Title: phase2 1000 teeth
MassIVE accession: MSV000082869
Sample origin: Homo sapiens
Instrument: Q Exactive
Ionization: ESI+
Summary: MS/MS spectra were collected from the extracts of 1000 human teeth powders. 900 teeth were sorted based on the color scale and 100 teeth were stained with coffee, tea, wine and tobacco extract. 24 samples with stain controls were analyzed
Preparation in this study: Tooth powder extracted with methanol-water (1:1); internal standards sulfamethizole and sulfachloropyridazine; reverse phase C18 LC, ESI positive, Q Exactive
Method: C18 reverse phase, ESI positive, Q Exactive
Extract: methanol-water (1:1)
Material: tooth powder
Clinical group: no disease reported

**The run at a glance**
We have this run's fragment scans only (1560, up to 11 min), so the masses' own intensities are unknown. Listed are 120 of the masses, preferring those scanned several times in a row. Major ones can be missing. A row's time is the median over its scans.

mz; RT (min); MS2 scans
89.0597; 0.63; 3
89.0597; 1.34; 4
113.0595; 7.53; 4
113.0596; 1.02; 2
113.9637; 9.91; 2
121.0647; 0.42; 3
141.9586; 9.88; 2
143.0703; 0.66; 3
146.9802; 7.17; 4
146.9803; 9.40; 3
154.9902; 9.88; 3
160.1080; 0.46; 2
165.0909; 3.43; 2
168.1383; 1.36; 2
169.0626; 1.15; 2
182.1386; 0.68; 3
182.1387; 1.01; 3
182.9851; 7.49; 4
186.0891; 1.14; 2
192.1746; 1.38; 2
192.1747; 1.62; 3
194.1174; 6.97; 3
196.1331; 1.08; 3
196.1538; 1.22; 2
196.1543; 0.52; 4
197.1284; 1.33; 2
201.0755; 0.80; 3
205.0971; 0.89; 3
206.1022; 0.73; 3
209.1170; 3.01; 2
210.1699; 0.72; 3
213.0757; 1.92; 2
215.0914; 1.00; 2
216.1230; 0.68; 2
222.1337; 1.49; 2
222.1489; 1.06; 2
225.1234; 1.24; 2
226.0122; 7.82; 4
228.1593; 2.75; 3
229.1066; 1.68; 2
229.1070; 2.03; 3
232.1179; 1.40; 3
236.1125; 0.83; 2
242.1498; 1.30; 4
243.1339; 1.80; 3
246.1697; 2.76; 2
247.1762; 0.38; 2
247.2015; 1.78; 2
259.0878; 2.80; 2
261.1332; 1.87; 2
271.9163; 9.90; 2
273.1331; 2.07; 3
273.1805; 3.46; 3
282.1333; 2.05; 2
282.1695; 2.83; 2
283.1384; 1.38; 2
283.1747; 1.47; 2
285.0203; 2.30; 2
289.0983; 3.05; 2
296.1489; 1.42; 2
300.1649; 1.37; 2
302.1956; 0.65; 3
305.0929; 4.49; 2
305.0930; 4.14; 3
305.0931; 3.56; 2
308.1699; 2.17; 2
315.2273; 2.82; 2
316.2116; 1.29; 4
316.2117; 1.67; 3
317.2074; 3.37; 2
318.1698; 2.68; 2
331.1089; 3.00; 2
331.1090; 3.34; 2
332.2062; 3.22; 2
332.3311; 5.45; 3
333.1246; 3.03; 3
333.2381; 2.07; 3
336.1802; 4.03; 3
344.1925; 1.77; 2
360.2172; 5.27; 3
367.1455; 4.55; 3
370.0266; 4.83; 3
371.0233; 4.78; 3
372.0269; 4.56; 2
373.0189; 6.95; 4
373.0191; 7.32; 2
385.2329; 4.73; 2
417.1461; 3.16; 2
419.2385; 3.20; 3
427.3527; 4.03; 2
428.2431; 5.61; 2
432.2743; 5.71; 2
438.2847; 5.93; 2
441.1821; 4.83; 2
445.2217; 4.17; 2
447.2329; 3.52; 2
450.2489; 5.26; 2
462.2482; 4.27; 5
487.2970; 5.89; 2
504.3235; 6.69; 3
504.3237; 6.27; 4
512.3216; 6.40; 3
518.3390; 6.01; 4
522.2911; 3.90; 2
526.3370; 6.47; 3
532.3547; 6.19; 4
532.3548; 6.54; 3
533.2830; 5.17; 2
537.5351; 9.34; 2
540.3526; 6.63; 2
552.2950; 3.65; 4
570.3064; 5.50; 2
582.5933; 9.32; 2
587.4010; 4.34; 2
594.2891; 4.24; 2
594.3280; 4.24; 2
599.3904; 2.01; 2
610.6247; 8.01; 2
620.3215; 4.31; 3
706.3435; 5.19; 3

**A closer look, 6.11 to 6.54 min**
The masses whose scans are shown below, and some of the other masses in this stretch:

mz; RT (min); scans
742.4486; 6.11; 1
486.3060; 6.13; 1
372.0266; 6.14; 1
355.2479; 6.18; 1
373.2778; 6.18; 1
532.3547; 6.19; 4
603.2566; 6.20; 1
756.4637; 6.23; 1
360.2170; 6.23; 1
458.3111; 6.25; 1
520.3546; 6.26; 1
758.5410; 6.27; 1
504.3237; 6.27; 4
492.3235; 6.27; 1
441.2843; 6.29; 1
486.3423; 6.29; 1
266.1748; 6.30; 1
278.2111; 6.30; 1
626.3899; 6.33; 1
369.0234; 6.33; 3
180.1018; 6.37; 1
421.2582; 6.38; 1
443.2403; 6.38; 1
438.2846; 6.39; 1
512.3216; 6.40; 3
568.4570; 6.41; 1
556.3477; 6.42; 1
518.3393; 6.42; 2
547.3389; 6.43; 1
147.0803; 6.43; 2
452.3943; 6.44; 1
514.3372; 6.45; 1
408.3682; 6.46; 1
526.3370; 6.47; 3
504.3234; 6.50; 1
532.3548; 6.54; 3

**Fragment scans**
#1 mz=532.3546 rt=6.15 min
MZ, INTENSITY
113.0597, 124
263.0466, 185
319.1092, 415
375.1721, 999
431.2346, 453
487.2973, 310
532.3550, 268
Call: Neutral losses: C2H7N to 487.2973. Fragments with one fitting formula: 113.0597 C6H9O2+. Tentative formulas, best first: C31H51NO4P+ 0.44.

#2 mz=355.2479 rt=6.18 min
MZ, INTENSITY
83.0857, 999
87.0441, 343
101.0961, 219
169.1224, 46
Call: [M+H]+ of C20H34O5; best candidate, uncertain: C=C(C)C(=O)OCCCCCCOCCCCCCOC(=O)C(=C)C.
Peak formulas, by exact mass: 169.1224 C10H17O2+; 101.0961 C6H13O+; 87.0441 C4H7O2+; 83.0857 C6H11+
Chance of each structure for C20H34O5 [M+H]+: C=C(C)C(=O)OCCCCCCOCCCCCCOC(=O)C(=C)C, p=62%; C=C(C)C(=O)OCCC(C)CCOCCC(C)CCOC(=O)C(=C)C, p=11%; none of these, p=27%

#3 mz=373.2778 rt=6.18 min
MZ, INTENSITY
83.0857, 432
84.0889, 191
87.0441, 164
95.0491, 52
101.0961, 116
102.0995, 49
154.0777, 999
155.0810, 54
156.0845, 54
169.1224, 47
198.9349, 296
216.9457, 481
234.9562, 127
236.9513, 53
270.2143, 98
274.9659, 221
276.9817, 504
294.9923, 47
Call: Ion formula probably C20H38NO5+. What was isolated is the M+1 isotope of that ion.

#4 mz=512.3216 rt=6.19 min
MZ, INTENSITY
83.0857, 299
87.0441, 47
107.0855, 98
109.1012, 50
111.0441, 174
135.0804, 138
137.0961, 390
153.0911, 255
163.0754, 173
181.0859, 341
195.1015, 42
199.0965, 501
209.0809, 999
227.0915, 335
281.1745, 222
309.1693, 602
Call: Ion formula probably C27H46NO8+.
Peak formulas, by exact mass: 309.1693 C17H25O5+; 281.1745 C16H25O4+; 227.0915 C11H15O5+; 209.0809 C11H13O4+; 199.0965 C10H15O4+; 195.1015 C11H15O3+; 181.0859 C10H13O3+; 163.0754 C10H11O2+; 153.0911 C9H13O2+; 137.0961 C9H13O+; 135.0804 C9H11O+; 111.0441 C6H7O2+; 109.1012 C8H13+; 107.0855 C8H11+; 87.0441 C4H7O2+; 83.0857 C6H11+

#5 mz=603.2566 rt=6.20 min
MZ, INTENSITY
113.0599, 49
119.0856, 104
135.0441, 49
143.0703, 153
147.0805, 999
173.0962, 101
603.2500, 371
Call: [M+Na]+ of C33H40O9; best candidate, uncertain: C=C(C)C(=O)OCC(O)COc1ccc(C(C)(C)c2ccc(OCC(COC(=O)C(=C)C)OC(=O)C(=C)C)cc2)cc1. This scan alone may not settle the call.
Peak formulas, by exact mass: 603.2500 C33H40NaO9+ precursor; 173.0962 C12H13O+; 147.0805 C10H11O+; 143.0703 C7H11O3+; 135.0441 C8H7O2+; 119.0856 C9H11+; 113.0599 C6H9O2+
Chance of each structure for C33H40O9 [M+Na]+: C=C(C)C(=O)OCC(O)COc1ccc(C(C)(C)c2ccc(OCC(COC(=O)C(=C)C)OC(=O)C(=C)C)cc2)cc1, p=60%; none of these, p=40%

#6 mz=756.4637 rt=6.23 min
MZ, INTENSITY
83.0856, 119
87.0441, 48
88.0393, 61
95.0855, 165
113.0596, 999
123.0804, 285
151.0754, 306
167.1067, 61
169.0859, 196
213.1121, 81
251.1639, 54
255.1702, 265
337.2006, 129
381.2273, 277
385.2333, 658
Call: Fragments with one fitting formula: 123.0804 C8H11O+, 113.0596 C6H9O2+, 95.0855 C7H11+, 88.0393 C3H6NO2+, 83.0856 C6H11+. Tentative formulas, best first: C38H66N3O12+ 0.22.

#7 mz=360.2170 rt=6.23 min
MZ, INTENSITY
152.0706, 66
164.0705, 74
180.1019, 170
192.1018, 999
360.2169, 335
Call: Ion formula C21H30NO4+; adduct and structure open.
Peak formulas, by exact mass: 360.2169 C21H30NO4+ precursor; 192.1018 C11H14NO2+; 180.1019 C10H14NO2+; 164.0705 C9H10NO2+; 152.0706 C8H10NO2+

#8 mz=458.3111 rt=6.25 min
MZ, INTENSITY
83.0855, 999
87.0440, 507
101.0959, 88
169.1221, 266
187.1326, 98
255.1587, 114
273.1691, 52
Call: Likely formula C24H40O7 ([M+NH4]+, ion C24H44NO7+).
Peak formulas, by exact mass: 273.1691 C14H25O5+; 255.1587 C14H23O4+; 187.1326 C10H19O3+; 169.1221 C10H17O2+; 101.0959 C6H13O+; 87.0440 C4H7O2+; 83.0855 C6H11+

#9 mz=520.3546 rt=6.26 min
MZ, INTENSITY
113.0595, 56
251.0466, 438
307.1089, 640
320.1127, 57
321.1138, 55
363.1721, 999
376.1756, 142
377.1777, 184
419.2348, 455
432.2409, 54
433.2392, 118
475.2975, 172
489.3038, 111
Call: Likely bis(2,4-ditert-butylphenyl) ethyl phosphate, CCOP(=O)(Oc1ccc(C(C)(C)C)cc1C(C)(C)C)Oc1ccc(C(C)(C)C)cc1C(C)(C)C (C30H47O4P, [M+NH4]+).
Peak formulas, by exact mass: 475.2975 C28H44O4P+ loss of C2H7N; 419.2348 C24H36O4P+; 363.1721 C20H28O4P+; 307.1089 C16H20O4P+; 251.0466 C12H12O4P+
Chance of each structure for C30H47O4P [M+NH4]+: bis(2,4-ditert-butylphenyl) ethyl phosphate, CCOP(=O)(Oc1ccc(C(C)(C)C)cc1C(C)(C)C)Oc1ccc(C(C)(C)C)cc1C(C)(C)C, p=74%; none of these, p=26%

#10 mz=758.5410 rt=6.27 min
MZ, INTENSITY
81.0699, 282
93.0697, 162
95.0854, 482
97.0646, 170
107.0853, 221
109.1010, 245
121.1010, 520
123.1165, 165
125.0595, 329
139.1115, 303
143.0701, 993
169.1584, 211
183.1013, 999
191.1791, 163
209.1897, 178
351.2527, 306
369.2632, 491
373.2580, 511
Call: Likely formula C41H72O11 ([M+NH4]+, ion C41H76NO11+).
Peak formulas, by exact mass: 373.2580 C20H37O6+; 369.2632 C21H37O5+; 351.2527 C21H35O4+; 209.1897 C14H25O+; 191.1791 C14H23+; 183.1013 C10H15O3+; 169.1584 C11H21O+; 143.0701 C7H11O3+; 139.1115 C9H15O+; 125.0595 C7H9O2+; 123.1165 C9H15+; 121.1010 C9H13+; 109.1010 C8H13+; 107.0853 C8H11+; 97.0646 C6H9O+; 95.0854 C7H11+; 93.0697 C7H9+; 81.0699 C6H9+

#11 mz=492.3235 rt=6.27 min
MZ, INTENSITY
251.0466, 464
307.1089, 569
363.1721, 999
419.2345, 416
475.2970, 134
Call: [M+NH4]+ of C28H43O4P; best candidate, uncertain: bis(2,4-ditert-butylphenyl) hydrogen phosphate, CC(C)(C)c1ccc(OP(=O)(O)Oc2ccc(C(C)(C)C)cc2C(C)(C)C)c(C(C)(C)C)c1. Likely class: Organic phosphoric acids and derivatives.
Peak formulas, by exact mass: 475.2970 C28H44O4P+ loss of NH3; 419.2345 C24H36O4P+ loss of C4H11N; 363.1721 C20H28O4P+; 307.1089 C16H20O4P+; 251.0466 C12H12O4P+
Chance of each structure for C28H43O4P [M+NH4]+: bis(2,4-ditert-butylphenyl) hydrogen phosphate, CC(C)(C)c1ccc(OP(=O)(O)Oc2ccc(C(C)(C)C)cc2C(C)(C)C)c(C(C)(C)C)c1, p=64%; bis(2,6-ditert-butylphenyl) hydrogen phosphate, CC(C)(C)c1cccc(C(C)(C)C)c1OP(=O)(O)Oc1c(C(C)(C)C)cccc1C(C)(C)C, p=4%; bis(3,5-ditert-butylphenyl) hydrogen phosphate, CC(C)(C)c1cc(OP(=O)(O)Oc2cc(C(C)(C)C)cc(C(C)(C)C)c2)cc(C(C)(C)C)c1, p=3%; none of these, p=29%

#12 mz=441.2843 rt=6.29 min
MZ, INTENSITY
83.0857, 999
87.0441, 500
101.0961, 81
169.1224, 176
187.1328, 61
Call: Comes out with scan 8, and the two masses fit one molecule, C24H40O7, as [M+NH4]+ there and [M+H]+ here. So this ion is probably C24H41O7+.
Peak formulas, by exact mass: 187.1328 C10H19O3+; 169.1224 C10H17O2+; 101.0961 C6H13O+; 87.0441 C4H7O2+; 83.0857 C6H11+

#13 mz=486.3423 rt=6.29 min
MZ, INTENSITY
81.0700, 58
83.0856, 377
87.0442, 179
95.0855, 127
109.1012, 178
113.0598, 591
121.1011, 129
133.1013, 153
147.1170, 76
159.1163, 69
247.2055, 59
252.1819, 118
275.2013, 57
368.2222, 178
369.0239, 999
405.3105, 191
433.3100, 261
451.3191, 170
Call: Ion formula probably C26H48NO7+.

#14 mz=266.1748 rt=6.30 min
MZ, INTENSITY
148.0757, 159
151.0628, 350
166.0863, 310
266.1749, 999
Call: Likely formula C15H23NO3 ([M+H]+, ion C15H24NO3+). Likely class: Benzene and substituted derivatives.
Peak formulas, by exact mass: 266.1749 C15H24NO3+ precursor; 166.0863 C9H12NO2+; 151.0628 C8H9NO2+•; 148.0757 C9H10NO+
Chance of each structure for C15H23NO3 [M+H]+: 2-butoxyethyl 4-(dimethylamino)benzoate, CCCCOCCOC(=O)c1ccc(N(C)C)cc1, p=46%; 6-hydroxyhexyl 4-(dimethylamino)benzoate, CN(C)c1ccc(C(=O)OCCCCCCO)cc1, p=23%; none of these, p=31%

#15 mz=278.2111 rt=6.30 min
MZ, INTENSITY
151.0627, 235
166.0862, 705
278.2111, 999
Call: Best structure, with high confidence: 2-Ethylhexyl 4-(dimethylamino)benzoate, CCCCC(CC)COC(=O)c1ccc(N(C)C)cc1 (C17H27NO2, [M+H]+). Likely class: Benzene and substituted derivatives.
Peak formulas, by exact mass: 278.2111 C17H28NO2+ precursor; 166.0862 C9H12NO2+ from *OC(=O)c1ccc(N(C)C)cc1; 151.0627 C8H9NO2+•
Chance of each structure for C17H27NO2 [M+H]+: 2-Ethylhexyl 4-(dimethylamino)benzoate, CCCCC(CC)COC(=O)c1ccc(N(C)C)cc1, p=93%; none of these, p=7%

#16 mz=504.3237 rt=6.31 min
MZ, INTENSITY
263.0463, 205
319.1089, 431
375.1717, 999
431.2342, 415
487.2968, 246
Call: [M+NH4]+ of C29H43O4P; best candidate, uncertain: CC(C)(C)c1cc2c(c(C(C)(C)C)c1)OP(=O)(O)Oc1c(cc(C(C)(C)C)cc1C(C)(C)C)C2.
Peak formulas, by exact mass: 487.2968 C29H44O4P+ loss of NH3; 431.2342 C25H36O4P+ loss of C4H11N; 375.1717 C21H28O4P+; 319.1089 C17H20O4P+; 263.0463 C13H12O4P+
Chance of each structure for C29H43O4P [M+NH4]+: CC(C)(C)c1cc2c(c(C(C)(C)C)c1)OP(=O)(O)Oc1c(cc(C(C)(C)C)cc1C(C)(C)C)C2, p=63%; none of these, p=37%

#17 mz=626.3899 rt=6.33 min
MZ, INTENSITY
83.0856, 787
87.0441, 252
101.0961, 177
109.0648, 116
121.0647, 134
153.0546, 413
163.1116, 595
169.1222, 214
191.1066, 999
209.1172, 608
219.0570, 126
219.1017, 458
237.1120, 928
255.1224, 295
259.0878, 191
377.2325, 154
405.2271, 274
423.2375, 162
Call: Tentative formulas, best first: C33H56NO10+ 0.81; C34H60NO5S2+ 0.18. If right, neutral C33H52O10, [M+NH4]+. If C33H56NO10+: assigned ions: 423.2375 C23H35O7+, 405.2271 C23H33O6+, 377.2325 C22H33O5+, 255.1224 C13H19O5+, 237.1120 C13H17O4+, 219.1017 C13H15O3+, 209.1172 C12H17O3+, 191.1066 C12H15O2+, 169.1222 C10H17O2+, 163.1116 C11H15O+, 153.0546 C8H9O3+, 121.0647 C8H9O+, 109.0648 C7H9O+, 101.0961 C6H13O+, 87.0441 C4H7O2+, 83.0856 C6H11+.

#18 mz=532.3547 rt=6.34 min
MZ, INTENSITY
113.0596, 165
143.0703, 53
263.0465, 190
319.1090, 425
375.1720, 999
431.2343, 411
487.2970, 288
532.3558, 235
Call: Best formula C31H50NO4P as [M+H]+; not identified further.
Peak formulas, by exact mass: 532.3558 C31H51NO4P+ precursor; 487.2970 C29H44O4P+ loss of C2H7N; 431.2343 C25H36O4P+; 375.1720 C21H28O4P+; 319.1090 C17H20O4P+; 263.0465 C13H12O4P+

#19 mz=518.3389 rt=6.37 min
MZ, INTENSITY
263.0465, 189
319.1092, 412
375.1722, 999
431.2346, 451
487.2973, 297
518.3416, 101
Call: Neutral losses: CH5N to 487.2973. Tentative formulas, best first: C30H49NO4P+ 0.47.

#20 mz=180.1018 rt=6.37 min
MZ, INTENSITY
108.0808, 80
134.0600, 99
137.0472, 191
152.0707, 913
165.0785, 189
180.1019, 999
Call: [M+H]+ of C10H13NO2; best candidate, uncertain: ethyl 4-(methylamino)benzoate, CCOC(=O)c1ccc(NC)cc1. Likely class: Benzene and substituted derivatives.
Peak formulas, by exact mass: 180.1019 C10H14NO2+ precursor; 165.0785 C9H11NO2+•; 152.0707 C8H10NO2+ loss of C2H4; 137.0472 C7H7NO2+•; 134.0600 C8H8NO+ loss of C2H6O; 108.0808 C7H10N+ loss of C3H4O2
Chance of each structure for C10H13NO2 [M+H]+: ethyl 4-(methylamino)benzoate, CCOC(=O)c1ccc(NC)cc1, p=54%; none of these, p=46%

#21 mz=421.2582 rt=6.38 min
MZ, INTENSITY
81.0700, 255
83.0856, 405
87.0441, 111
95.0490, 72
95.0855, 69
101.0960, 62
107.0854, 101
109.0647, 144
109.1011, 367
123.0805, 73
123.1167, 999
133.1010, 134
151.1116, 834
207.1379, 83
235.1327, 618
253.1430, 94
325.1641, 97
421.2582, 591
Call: Ion formula C24H37O6+; adduct and structure open.
Peak formulas, by exact mass: 421.2582 C24H37O6+ precursor; 325.1641 C17H25O6+ loss of C7H12; 253.1430 C14H21O4+; 235.1327 C14H19O3+; 207.1379 C13H19O2+; 151.1116 C10H15O+; 133.1010 C10H13+; 123.1167 C9H15+; 123.0805 C8H11O+; 109.1011 C8H13+; 109.0647 C7H9O+; 107.0854 C8H11+; 101.0960 C6H13O+; 95.0855 C7H11+; 95.0490 C6H7O+; 87.0441 C4H7O2+; 83.0856 C6H11+; 81.0700 C6H9+

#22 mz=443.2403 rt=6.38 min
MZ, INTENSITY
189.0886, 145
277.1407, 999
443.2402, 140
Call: Ion formula C24H36NaO6+; adduct and structure open. Likely class: Prenol lipids.
Peak formulas, by exact mass: 443.2402 C24H36NaO6+ precursor; 277.1407 C14H22NaO4+; 189.0886 C10H14NaO2+

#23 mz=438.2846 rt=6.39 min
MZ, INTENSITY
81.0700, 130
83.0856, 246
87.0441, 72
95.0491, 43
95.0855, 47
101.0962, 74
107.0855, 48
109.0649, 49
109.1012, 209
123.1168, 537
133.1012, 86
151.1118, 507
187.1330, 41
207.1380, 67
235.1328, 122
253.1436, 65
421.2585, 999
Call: Likely formula C24H36O6 ([M+NH4]+, ion C24H40NO6+).
Peak formulas, by exact mass: 421.2585 C24H37O6+ loss of NH3; 253.1436 C14H21O4+; 235.1328 C14H19O3+; 207.1380 C13H19O2+; 187.1330 C10H19O3+; 151.1118 C10H15O+; 133.1012 C10H13+; 123.1168 C9H15+; 109.1012 C8H13+; 109.0649 C7H9O+; 107.0855 C8H11+; 101.0962 C6H13O+; 95.0855 C7H11+; 95.0491 C6H7O+; 87.0441 C4H7O2+; 83.0856 C6H11+; 81.0700 C6H9+

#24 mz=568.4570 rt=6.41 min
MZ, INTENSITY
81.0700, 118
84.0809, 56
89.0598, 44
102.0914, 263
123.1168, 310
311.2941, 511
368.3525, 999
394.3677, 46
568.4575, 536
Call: Ion formula C33H62NO6+; adduct and structure open. Likely class: Fatty Acyls.
Peak formulas, by exact mass: 568.4575 C33H62NO6+ precursor; 394.3677 C25H48NO2+; 368.3525 C23H46NO2+; 311.2941 C20H39O2+; 123.1168 C9H15+; 102.0914 C5H12NO+; 84.0809 C5H10N+; 81.0700 C6H9+

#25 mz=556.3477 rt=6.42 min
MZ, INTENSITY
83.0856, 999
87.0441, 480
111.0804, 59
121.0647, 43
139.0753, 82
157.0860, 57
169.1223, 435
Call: Ion formula probably C29H50NO9+.
Peak formulas, by exact mass: 169.1223 C10H17O2+; 157.0860 C8H13O3+; 139.0753 C8H11O2+; 121.0647 C8H9O+; 111.0804 C7H11O+; 87.0441 C4H7O2+; 83.0856 C6H11+

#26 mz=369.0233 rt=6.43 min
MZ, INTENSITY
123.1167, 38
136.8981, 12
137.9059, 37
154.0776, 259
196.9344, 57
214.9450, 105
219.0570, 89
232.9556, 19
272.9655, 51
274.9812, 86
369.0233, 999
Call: Reads as inorganic or metal-containing ion. This scan alone may not settle the call.

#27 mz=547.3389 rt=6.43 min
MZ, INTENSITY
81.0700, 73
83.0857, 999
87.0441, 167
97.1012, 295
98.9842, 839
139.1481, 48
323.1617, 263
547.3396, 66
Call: Likely formula C28H51O8P ([M+H]+, ion C28H52O8P+). Likely class: Organic phosphoric acids and derivatives.
Peak formulas, by exact mass: 547.3396 C28H52O8P+ precursor; 323.1617 C14H28O6P+; 139.1481 C10H19+; 98.9842 H4O4P+; 97.1012 C7H13+; 87.0441 C4H7O2+; 83.0857 C6H11+; 81.0700 C6H9+
Chance of each structure for C28H51O8P [M+H]+: C=C(C)C(=O)OCCCCCCCCCCOP(=O)(O)OCCCCCCCCCCOC(=O)C(=C)C, p=48%; CC=CC(=O)OCCCCCCCCCCOP(=O)(O)OCCCCCCCCCCOC(=O)C=CC, p=17%; none of these, p=35%

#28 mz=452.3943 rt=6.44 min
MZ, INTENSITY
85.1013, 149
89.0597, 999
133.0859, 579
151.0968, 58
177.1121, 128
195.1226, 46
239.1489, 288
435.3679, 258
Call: Likely CCCCCCCCCCCCCCOCCOCCOCCOCCOCCO or a close isomer (C24H50O6, [M+NH4]+). Likely class: Organooxygen compounds.
Peak formulas, by exact mass: 435.3679 C24H51O6+ loss of NH3; 239.1489 C10H23O6+; 195.1226 C8H19O5+; 151.0968 C6H15O4+; 85.1013 C6H13+

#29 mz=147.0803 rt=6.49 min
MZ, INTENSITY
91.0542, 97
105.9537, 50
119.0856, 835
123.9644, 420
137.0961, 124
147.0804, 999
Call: Ion formula C10H11O+; adduct and structure open. Likely class: Benzene and substituted derivatives.
Peak formulas, by exact mass: 147.0804 C10H11O+ precursor; 119.0856 C9H11+ loss of CO; 91.0542 C7H7+ loss of C3H4O

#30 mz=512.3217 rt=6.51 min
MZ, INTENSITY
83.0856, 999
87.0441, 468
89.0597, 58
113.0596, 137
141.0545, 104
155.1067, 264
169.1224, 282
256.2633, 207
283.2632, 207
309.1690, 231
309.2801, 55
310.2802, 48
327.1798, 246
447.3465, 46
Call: Ion formula probably C27H46NO8+.
Peak formulas, by exact mass: 327.1798 C17H27O6+; 309.2801 C20H37O2+; 309.1690 C17H25O5+; 283.2632 C18H35O2+; 256.2633 C16H34NO+; 169.1224 C10H17O2+; 155.1067 C9H15O2+; 141.0545 C7H9O3+; 113.0596 C6H9O2+; 87.0441 C4H7O2+; 83.0856 C6H11+

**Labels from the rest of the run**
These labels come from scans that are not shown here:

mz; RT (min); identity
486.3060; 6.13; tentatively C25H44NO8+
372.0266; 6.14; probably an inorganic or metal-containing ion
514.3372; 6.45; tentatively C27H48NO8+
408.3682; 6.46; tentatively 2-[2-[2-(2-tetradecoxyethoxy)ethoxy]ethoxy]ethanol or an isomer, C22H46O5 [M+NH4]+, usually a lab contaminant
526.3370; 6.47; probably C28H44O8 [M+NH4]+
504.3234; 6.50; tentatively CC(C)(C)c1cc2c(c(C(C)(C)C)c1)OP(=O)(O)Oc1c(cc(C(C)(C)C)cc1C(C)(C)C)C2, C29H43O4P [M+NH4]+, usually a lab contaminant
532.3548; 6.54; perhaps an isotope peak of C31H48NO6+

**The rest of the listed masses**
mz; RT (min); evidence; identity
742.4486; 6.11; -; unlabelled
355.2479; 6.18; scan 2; tentatively C=C(C)C(=O)OCCCCCCOCCCCCCOC(=O)C(=C)C, C20H34O5 [M+H]+
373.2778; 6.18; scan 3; perhaps an isotope peak of C20H38NO5+
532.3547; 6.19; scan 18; probably C31H50NO4P [M+H]+
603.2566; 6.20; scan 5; tentatively C=C(C)C(=O)OCC(O)COc1ccc(C(C)(C)c2ccc(OCC(COC(=O)C(=C)C)OC(=O)C(=C)C)cc2)cc1, C33H40O9 [M+Na]+
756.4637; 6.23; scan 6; unlabelled
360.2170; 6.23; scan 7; C21H30NO4+
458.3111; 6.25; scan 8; probably C24H40O7 [M+NH4]+
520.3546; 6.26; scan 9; likely bis(2,4-ditert-butylphenyl) ethyl phosphate, C30H47O4P [M+NH4]+, usually a lab contaminant
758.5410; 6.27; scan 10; probably C41H72O11 [M+NH4]+
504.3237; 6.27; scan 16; tentatively CC(C)(C)c1cc2c(c(C(C)(C)C)c1)OP(=O)(O)Oc1c(cc(C(C)(C)C)cc1C(C)(C)C)C2, C29H43O4P [M+NH4]+, usually a lab contaminant
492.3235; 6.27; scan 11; tentatively bis(2,4-ditert-butylphenyl) hydrogen phosphate, C28H43O4P [M+NH4]+, usually a lab contaminant
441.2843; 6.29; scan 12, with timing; probably [M+H]+ of the molecule that gives 458.3111 (C24H40O7)
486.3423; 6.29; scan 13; tentatively C26H48NO7+
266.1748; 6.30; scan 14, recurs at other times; probably C15H23NO3 [M+H]+ (perhaps background, or a peak's tail)
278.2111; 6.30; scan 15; 2-Ethylhexyl 4-(dimethylamino)benzoate, C17H27NO2 [M+H]+
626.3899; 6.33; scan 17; unlabelled
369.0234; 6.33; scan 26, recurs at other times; probably an inorganic or metal-containing ion (perhaps background, or a peak's tail)
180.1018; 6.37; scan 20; tentatively ethyl 4-(methylamino)benzoate, C10H13NO2 [M+H]+
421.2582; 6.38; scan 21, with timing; probably [M+H]+ of the molecule that gives 438.2846 (C24H36O6)
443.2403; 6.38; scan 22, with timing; probably [M+Na]+ of the molecule that gives 438.2846 (C24H36O6)
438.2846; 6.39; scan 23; probably C24H36O6 [M+NH4]+
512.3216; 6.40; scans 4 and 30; tentatively C27H46NO8+
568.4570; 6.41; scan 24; C33H62NO6+
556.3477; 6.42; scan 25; tentatively C29H50NO9+
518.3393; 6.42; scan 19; unlabelled
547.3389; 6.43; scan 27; probably C28H51O8P [M+H]+
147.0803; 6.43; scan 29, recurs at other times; C10H11O+ (perhaps background, or a peak's tail)
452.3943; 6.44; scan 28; likely CCCCCCCCCCCCCCOCCOCCOCCOCCOCCO or an isomer, C24H50O6 [M+NH4]+, usually a lab contaminant

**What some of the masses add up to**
- At 6.25 min, 2 masses probably come from one molecule, C24H40O7: 458.3111 [M+NH4]+ and 441.2843 [M+H]+.
- At 6.39 min, 3 masses probably come from one molecule, C24H36O6: 438.2846 [M+NH4]+, 421.2582 [M+H]+ and 443.2403 [M+Na]+.